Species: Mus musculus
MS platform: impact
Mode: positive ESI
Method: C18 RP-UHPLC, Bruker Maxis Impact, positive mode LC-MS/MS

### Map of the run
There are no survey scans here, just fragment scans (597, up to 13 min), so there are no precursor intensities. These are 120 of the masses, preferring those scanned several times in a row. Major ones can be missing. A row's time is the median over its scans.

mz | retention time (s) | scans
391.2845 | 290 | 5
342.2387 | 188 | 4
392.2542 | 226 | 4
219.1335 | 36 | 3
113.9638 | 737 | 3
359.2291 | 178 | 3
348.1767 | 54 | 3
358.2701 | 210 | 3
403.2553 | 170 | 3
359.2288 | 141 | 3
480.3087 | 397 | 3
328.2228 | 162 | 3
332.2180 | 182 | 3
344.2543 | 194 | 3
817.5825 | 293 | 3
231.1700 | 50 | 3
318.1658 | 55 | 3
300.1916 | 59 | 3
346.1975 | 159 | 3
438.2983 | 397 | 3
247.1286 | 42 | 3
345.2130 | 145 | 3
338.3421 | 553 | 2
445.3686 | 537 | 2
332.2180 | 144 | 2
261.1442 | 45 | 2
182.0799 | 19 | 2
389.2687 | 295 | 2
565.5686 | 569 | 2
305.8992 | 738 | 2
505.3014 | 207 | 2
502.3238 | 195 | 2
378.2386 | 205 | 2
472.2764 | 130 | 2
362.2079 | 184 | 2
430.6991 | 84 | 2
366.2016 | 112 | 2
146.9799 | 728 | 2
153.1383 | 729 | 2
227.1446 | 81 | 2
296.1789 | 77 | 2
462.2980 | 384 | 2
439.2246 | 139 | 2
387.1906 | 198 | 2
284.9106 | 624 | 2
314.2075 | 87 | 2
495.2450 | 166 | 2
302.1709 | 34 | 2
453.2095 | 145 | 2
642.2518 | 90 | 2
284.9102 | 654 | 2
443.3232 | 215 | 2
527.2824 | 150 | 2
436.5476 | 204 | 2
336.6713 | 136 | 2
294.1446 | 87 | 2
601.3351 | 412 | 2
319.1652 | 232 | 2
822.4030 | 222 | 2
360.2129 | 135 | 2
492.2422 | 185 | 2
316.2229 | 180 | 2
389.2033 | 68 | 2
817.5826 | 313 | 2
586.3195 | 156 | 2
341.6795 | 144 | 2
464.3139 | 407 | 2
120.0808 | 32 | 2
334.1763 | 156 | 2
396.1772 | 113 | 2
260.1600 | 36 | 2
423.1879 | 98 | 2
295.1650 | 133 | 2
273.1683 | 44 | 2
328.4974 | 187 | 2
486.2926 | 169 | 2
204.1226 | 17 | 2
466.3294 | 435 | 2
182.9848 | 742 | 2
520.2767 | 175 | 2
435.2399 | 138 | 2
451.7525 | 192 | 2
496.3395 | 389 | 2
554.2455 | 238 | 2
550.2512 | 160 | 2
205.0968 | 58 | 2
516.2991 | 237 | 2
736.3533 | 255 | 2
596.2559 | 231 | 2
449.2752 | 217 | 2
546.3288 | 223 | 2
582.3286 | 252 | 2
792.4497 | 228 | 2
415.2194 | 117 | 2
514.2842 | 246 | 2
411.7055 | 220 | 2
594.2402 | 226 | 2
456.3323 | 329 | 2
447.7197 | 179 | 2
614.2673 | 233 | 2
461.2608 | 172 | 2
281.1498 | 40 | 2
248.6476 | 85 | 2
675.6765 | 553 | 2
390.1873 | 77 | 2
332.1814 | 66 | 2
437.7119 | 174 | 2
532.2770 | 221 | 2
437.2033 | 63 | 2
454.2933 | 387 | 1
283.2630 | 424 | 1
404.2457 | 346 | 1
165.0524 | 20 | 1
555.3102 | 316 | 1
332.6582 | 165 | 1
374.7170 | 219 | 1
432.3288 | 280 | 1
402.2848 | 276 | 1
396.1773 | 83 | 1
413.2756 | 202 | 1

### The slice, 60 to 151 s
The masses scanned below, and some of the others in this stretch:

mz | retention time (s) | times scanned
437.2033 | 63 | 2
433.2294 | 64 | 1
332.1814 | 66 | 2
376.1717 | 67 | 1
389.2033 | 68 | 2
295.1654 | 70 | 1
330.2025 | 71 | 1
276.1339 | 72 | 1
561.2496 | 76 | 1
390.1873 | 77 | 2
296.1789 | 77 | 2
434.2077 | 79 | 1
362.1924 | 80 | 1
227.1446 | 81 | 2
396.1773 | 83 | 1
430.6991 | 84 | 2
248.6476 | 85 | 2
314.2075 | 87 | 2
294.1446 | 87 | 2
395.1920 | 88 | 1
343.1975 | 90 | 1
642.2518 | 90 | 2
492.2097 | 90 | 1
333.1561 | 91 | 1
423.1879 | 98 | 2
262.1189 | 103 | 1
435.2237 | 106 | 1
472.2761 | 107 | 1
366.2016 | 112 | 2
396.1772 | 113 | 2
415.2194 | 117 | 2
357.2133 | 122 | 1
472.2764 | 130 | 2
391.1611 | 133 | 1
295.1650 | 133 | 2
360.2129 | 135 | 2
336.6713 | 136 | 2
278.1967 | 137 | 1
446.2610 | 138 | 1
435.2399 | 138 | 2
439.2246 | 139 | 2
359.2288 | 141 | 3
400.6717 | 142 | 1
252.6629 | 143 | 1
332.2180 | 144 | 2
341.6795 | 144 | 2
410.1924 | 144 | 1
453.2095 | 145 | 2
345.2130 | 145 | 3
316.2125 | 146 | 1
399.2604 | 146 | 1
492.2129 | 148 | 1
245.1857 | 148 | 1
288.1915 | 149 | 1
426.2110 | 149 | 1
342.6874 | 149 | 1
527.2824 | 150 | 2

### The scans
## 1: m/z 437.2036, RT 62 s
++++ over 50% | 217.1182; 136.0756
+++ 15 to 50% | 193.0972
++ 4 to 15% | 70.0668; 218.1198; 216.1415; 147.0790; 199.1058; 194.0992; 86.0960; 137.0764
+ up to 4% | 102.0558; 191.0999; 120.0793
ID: C20H29N4O7+; most likely C20H28N4O7 as [M+H]+. No structure assigned.
Candidates for C20H28N4O7 [M+H]+, with the chance of each: CC(O)C(NC(=O)C1CCCN1C(=O)C(Cc1ccc(O)cc1)NC(=O)CN)C(=O)O (in silico), p=0.08; CC(O)C(NC(=O)C(Cc1ccc(O)cc1)NC(=O)CN)C(=O)N1CCCC1C(=O)O (in silico), p=0.05; something else, p=0.87
Peaks: 86.0960 C5H12N+; 136.0756 C8H10NO+; 193.0972 C10H13N2O2+; 217.1182 C9H17N2O4+

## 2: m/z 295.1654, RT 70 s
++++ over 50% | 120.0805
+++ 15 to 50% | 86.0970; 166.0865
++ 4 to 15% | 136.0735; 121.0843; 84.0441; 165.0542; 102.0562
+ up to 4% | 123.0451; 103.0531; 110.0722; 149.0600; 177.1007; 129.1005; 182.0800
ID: Ion formula C15H23N2O4+; adduct and structure open. Class: Carboxylic acids and derivatives.
Peaks: 84.0441 C4H6NO+; 86.0970 C5H12N+; 165.0542 C9H9O3+ (C6H14N2O lost); 166.0865 C9H12NO2+ (C6H11NO2 lost)

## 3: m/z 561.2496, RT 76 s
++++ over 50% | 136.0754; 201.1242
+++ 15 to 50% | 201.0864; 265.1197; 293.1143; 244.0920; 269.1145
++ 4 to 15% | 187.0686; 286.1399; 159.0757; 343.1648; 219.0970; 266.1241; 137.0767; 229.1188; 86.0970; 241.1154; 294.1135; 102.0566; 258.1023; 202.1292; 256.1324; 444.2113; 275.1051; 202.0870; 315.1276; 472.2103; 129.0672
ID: Small ions: 159.0757 C6H11N2O3+, 136.0754 C8H10NO+. Commonly read as 136.0754 (tyrosine immonium), though other structures fit.

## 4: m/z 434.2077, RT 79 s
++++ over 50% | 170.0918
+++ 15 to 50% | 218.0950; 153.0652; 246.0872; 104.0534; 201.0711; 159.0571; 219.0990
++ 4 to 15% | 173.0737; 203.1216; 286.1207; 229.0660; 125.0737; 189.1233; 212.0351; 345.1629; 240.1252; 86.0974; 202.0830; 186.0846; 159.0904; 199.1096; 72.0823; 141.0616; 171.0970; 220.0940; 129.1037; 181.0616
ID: C17H32N5O6S+; most likely C17H31N5O6S as [M+H]+. No structure assigned.
Candidates for C17H31N5O6S [M+H]+, with the chance of each: CSCCC(NC(=O)C(N)CC(N)=O)C(=O)NC(C(=O)NC(C)C(=O)O)C(C)C (in silico), p=0.18; something else, p=0.82
Peaks: 104.0534 C4H10NS+; 153.0652 C7H9N2O2+; 170.0918 C7H12N3O2+; 173.0737 C7H13N2OS+; 189.1233 C8H17N2O3+; 203.1216 C9H19N2OS+; 218.0950 C8H16N3O2S+; 286.1207 C12H20N3O3S+ (C5H12N2O3 lost)

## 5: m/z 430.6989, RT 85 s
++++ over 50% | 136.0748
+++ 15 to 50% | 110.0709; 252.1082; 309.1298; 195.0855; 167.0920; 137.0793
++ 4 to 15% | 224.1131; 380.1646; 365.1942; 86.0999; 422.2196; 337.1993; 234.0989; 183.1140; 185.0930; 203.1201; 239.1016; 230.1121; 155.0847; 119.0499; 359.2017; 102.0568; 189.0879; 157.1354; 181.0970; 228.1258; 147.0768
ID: Small ions: 155.0847 C12H11+, 147.0768 C5H11N2O3+, 110.0709 C5H8N3+. Commonly read as 110.0709 (histidine immonium), though other structures fit.

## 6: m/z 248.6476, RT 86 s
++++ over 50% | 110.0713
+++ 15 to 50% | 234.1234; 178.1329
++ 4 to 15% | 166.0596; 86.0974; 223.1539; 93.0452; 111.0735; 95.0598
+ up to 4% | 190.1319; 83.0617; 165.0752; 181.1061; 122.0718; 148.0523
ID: Unknown.

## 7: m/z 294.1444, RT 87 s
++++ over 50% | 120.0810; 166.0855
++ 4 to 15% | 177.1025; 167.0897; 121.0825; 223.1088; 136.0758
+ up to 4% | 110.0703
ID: [M+H]+ of C14H19N3O4; probably Ala-Gly-Phe, CC(N)C(=O)NCC(=O)NC(Cc1ccccc1)C(=O)O or a near isomer.
Peaks: 136.0758 C8H10NO+ (C6H10N2O3 lost); 166.0855 C9H12NO2+ (C5H8N2O2 lost); 177.1025 C10H13N2O+ (C4H7NO3 lost)

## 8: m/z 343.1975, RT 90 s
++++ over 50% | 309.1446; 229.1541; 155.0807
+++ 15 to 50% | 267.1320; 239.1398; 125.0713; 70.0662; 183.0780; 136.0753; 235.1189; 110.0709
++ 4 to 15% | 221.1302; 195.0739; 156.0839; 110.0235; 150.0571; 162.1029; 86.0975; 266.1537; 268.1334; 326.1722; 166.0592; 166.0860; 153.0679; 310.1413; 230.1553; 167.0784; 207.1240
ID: C15H27N4O5+; most likely C15H26N4O5 as [M+H]+. No structure assigned.

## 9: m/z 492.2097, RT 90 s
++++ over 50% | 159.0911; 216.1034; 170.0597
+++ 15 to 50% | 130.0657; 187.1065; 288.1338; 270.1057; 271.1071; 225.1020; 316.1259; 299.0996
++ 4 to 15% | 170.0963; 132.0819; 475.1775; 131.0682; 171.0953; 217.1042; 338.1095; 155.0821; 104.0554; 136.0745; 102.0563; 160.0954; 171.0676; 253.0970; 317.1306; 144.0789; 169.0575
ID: Tentative composition C22H30N5O8+.
Candidates for C22H29N5O8 [M+H]+, with the chance of each: CC(NC(=O)C(CCC(=O)O)NC(=O)C(N)Cc1c[nH]c2ccccc12)C(=O)NC(CO)C(=O)O (in silico), p=0.06; CC(O)C(NC(=O)CNC(=O)C(CCC(=O)O)NC(=O)C(N)Cc1c[nH]c2ccccc12)C(=O)O (in silico), p=0.04; something else, p=0.90
Peaks: 130.0657 C9H8N+; 155.0821 C7H11N2O2+; 159.0911 C10H11N2+; 170.0597 C11H8NO+; 170.0963 C12H12N+; 225.1020 C14H13N2O+; 253.0970 C15H13N2O2+; 271.1071 C15H15N2O3+; 288.1338 C15H18N3O3+; 299.0996 C13H17NO7+•; 338.1095 C13H16N5O6+ (C9H14O2 lost)

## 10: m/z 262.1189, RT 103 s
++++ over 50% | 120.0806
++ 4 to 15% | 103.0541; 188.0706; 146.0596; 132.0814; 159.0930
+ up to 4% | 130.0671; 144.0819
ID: C13H16N3O3+; most likely C13H15N3O3 as [M+H]+. No structure assigned.
Candidates for C13H15N3O3 [M+H]+, with the chance of each: Glycyl-tryptophan, NCC(=O)NC(Cc1c[nH]c2ccccc12)C(=O)O, p=0.36; something else, p=0.64
Peaks: 103.0541 C8H7+ (C5H9N3O3 lost); 132.0814 C9H10N+ (C4H6N2O3 lost); 146.0596 C9H8NO+ (C4H8N2O2 lost); 188.0706 C11H10NO2+ (C2H6N2O lost)

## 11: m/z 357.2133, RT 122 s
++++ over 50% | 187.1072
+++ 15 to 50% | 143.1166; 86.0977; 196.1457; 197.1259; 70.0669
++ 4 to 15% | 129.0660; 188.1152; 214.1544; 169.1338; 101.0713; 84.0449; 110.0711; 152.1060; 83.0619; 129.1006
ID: C16H29N4O5+; most likely C16H28N4O5 as [M+H]+. No structure assigned. Class: Polypeptides.
Candidates for C16H28N4O5 [M+H]+, with the chance of each: CCC(C)C(NC(=O)CN)C(=O)N1CCCC1C(=O)NC(C)C(=O)O (in silico), p=0.08; CC(C)CC(NC(=O)CN)C(=O)N1CCCC1C(=O)NC(C)C(=O)O (in silico), p=0.04; something else, p=0.88
Peaks: 84.0449 C4H6NO+; 101.0713 C4H9N2O+; 110.0711 C5H8N3+; 129.0660 C5H9N2O2+; 152.1060 C9H14NO+; 169.1338 C9H17N2O+ (C7H12N2O4 lost); 187.1072 C8H15N2O3+ (C8H14N2O2 lost); 214.1544 C10H20N3O2+ (C6H9NO3 lost)

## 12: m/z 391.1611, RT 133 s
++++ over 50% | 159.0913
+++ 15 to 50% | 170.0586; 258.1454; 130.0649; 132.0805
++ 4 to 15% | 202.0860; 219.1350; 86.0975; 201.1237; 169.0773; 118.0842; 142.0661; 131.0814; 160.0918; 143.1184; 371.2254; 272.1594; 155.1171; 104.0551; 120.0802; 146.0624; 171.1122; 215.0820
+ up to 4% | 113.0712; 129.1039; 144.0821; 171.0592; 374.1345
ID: [M+H]+ of C18H22N4O6; a weak lead is CC(NC(=O)C(CC(=O)O)NC(=O)C(N)Cc1c[nH]c2ccccc12)C(=O)O or something close to it.
Candidates for C18H22N4O6 [M+H]+, with the chance of each: CC(NC(=O)C(CC(=O)O)NC(=O)C(N)Cc1c[nH]c2ccccc12)C(=O)O, p=0.25; CC(N)C(=O)NC(Cc1c[nH]c2ccccc12)C(=O)NC(CC(=O)O)C(=O)O, p=0.07; CC(N)C(=O)NC(CC(=O)O)C(=O)NC(Cc1c[nH]c2ccccc12)C(=O)O, p=0.05; CC(NC(=O)C(N)Cc1c[nH]c2ccccc12)C(=O)NC(CC(=O)O)C(=O)O, p=0.04; CC(NC(=O)C(Cc1c[nH]c2ccccc12)NC(=O)C(N)CC(=O)O)C(=O)O, p=0.03; something else, p=0.56
Peaks: 130.0649 C9H8N+; 131.0814 C5H11N2O2+; 132.0805 C9H10N+; 143.1184 C7H15N2O+; 155.1171 C8H15N2O+; 159.0913 C10H11N2+; 170.0586 C9H6N4+•; 171.1122 C8H15N2O2+; 201.1237 C9H17N2O3+ (C9H6N2O3 lost); 202.0860 C12H12NO2+ (C6H11N3O4 lost); 215.0820 C12H11N2O2+ (C6H12N2O4 lost)

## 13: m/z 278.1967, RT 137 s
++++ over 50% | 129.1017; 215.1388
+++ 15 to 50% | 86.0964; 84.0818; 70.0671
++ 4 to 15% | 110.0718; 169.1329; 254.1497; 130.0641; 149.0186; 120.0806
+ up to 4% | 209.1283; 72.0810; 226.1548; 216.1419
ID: Small ions: 129.1017 C6H13N2O+, 86.0964 C5H12N+. Commonly read as 86.0964 (leucine or isoleucine immonium), though other structures fit.

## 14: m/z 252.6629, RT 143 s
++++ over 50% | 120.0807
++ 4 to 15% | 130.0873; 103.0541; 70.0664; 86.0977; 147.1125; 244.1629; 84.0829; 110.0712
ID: No confident match or formula.

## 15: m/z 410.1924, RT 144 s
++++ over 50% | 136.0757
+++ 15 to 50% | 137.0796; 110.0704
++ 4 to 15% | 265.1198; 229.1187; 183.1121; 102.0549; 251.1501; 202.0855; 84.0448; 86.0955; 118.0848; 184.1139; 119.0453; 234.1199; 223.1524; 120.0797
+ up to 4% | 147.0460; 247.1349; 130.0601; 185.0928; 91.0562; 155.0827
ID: [M+H]+ of C19H27N3O7; a weak lead is Tyr-Glu-Val, CC(C)C(NC(=O)C(CCC(=O)O)NC(=O)C(N)Cc1ccc(O)cc1)C(=O)O or something close to it.
Candidates for C19H27N3O7 [M+H]+, with the chance of each: Tyr-Glu-Val, CC(C)C(NC(=O)C(CCC(=O)O)NC(=O)C(N)Cc1ccc(O)cc1)C(=O)O, p=0.09; Glu-Tyr-Val, CC(C)C(NC(=O)C(Cc1ccc(O)cc1)NC(=O)C(N)CCC(=O)O)C(=O)O, p=0.04; something else, p=0.87
Peaks: 84.0448 C4H6NO+; 86.0955 C5H12N+; 102.0549 C4H8NO2+; 110.0704 C5H8N3+; 119.0453 C3H7N2O3+; 136.0757 C8H10NO+; 183.1121 C9H15N2O2+; 202.0855 C12H12NO2+; 229.1187 C10H17N2O4+ (C9H11NO3 lost); 265.1198 C16H15N3O+•

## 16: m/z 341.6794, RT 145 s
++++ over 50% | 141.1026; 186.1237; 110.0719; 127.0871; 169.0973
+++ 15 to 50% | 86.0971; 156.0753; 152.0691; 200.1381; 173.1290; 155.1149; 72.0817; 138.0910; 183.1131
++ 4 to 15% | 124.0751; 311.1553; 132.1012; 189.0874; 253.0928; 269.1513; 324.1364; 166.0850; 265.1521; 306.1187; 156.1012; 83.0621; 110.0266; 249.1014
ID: Small ions: 141.1026 C7H13N2O+, 138.0910 C8H12NO+.

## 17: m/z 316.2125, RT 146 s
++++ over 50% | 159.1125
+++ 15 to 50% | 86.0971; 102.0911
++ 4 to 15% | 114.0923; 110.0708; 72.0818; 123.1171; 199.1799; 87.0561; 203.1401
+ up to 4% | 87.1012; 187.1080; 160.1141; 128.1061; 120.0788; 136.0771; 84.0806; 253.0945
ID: Ion formula C16H30NO5+; adduct and structure open. This scan alone may not settle the call. Much of the strong signal is not assigned to this ion.

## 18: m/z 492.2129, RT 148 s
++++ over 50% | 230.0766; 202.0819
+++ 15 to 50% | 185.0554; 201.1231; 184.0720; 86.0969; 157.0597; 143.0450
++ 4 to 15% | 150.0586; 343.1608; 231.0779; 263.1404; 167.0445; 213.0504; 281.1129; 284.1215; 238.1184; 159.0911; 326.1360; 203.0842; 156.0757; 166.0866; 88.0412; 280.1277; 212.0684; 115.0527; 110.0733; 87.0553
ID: Small ions: 166.0866 C9H12NO2+, 159.0911 C10H11N2+, 143.0450 C5H7N2O3+, 86.0969 C5H12N+.

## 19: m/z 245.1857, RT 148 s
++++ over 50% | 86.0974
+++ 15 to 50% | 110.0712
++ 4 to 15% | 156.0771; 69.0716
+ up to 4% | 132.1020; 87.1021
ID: Ion formula C12H25N2O3+; adduct and structure open. This scan alone may not settle the call.

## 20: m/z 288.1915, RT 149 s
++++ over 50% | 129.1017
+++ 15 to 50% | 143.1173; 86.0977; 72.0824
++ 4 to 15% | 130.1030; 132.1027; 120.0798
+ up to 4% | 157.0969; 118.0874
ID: C13H26N3O4+; most likely C13H25N3O4 as [M+H]+. No structure assigned. This scan alone may not settle the call.
Candidates for C13H25N3O4 [M+H]+, with the chance of each: Gly-Val-Leu, CC(C)CC(NC(=O)C(NC(=O)CN)C(C)C)C(=O)O, p=0.08; Gly-Val-Ile, CCC(C)C(NC(=O)C(NC(=O)CN)C(C)C)C(=O)O, p=0.05; Gly-Ile-Val, CCC(C)C(NC(=O)CN)C(=O)NC(C(=O)O)C(C)C, p=0.04; something else, p=0.83
Peaks: 129.1017 C6H13N2O+ (C7H13NO3 lost); 132.1027 C6H14NO2+ (C7H12N2O2 lost); 143.1173 C7H15N2O+ (C6H11NO3 lost)

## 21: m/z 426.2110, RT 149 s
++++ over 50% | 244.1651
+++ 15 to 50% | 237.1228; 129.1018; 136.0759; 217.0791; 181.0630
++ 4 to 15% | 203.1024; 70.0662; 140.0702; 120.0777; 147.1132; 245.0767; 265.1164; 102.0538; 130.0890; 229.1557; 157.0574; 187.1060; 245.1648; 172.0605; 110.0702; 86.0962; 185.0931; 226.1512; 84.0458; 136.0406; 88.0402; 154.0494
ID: Small ions: 154.0494 C7H8NO3+, 140.0702 C7H10NO2+, 136.0759 C8H10NO+, 129.1018 C6H13N2O+, 86.0962 C5H12N+. Commonly read as 136.0759 (tyrosine immonium), though other structures fit.

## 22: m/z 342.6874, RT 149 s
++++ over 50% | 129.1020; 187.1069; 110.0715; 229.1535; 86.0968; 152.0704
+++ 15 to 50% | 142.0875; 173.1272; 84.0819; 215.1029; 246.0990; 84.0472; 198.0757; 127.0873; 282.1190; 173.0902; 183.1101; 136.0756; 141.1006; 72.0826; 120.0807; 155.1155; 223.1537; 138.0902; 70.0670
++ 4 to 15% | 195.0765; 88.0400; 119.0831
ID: Small ions: 136.0756 C8H10NO+, 129.1020 C6H13N2O+, 86.0968 C5H12N+. Commonly read as 136.0756 (tyrosine immonium), 86.0968 (leucine or isoleucine immonium), though other structures fit.

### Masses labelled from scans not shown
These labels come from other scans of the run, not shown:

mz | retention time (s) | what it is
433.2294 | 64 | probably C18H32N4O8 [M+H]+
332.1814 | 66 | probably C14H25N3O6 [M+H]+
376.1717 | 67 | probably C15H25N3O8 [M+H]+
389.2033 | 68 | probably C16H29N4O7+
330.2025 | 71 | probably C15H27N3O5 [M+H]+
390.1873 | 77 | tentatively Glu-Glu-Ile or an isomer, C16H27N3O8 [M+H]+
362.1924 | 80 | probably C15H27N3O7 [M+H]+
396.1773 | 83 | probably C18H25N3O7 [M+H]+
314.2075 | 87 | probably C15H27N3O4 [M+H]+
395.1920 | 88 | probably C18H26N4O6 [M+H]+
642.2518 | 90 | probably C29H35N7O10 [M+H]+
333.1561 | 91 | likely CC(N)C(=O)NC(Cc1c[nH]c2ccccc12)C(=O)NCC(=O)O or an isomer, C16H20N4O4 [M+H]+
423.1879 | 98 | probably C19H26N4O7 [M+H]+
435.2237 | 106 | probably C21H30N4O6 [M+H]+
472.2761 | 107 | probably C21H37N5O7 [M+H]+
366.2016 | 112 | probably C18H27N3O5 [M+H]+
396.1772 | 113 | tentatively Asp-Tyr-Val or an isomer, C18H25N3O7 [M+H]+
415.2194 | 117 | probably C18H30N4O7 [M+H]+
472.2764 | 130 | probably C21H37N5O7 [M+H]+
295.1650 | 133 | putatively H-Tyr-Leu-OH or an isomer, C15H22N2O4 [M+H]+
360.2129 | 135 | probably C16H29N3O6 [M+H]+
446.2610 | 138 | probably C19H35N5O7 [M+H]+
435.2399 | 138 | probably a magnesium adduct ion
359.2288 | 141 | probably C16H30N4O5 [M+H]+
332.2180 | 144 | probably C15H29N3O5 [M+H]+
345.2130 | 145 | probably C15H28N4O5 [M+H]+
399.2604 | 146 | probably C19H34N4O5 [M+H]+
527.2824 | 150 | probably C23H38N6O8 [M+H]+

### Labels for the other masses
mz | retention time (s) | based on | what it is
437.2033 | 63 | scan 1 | probably C20H28N4O7 [M+H]+
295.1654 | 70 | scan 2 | C15H23N2O4+
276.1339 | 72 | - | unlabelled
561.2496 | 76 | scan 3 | unlabelled
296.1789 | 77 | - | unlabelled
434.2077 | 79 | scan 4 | probably C17H31N5O6S [M+H]+
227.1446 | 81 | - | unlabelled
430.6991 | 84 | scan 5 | unlabelled
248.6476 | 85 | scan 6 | unlabelled
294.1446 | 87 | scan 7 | likely Ala-Gly-Phe or an isomer, C14H19N3O4 [M+H]+
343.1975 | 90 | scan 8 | probably C15H26N4O5 [M+H]+
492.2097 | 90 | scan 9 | tentatively C22H30N5O8+
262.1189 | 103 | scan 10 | probably C13H15N3O3 [M+H]+
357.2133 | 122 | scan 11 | probably C16H28N4O5 [M+H]+
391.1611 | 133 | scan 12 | tentatively CC(NC(=O)C(CC(=O)O)NC(=O)C(N)Cc1c[nH]c2ccccc12)C(=O)O or an isomer, C18H22N4O6 [M+H]+
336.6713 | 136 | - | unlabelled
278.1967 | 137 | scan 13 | unlabelled
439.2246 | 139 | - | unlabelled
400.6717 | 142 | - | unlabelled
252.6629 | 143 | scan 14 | unlabelled
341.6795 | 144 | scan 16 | unlabelled
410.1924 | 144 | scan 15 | tentatively Tyr-Glu-Val or an isomer, C19H27N3O7 [M+H]+
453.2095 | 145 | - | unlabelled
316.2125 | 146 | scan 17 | probably C16H30NO5+ (the spectrum may be mixed)
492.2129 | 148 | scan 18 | unlabelled
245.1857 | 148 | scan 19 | probably C12H25N2O3+
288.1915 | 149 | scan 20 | probably C13H25N3O4 [M+H]+
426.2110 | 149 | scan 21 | unlabelled
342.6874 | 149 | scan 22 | unlabelled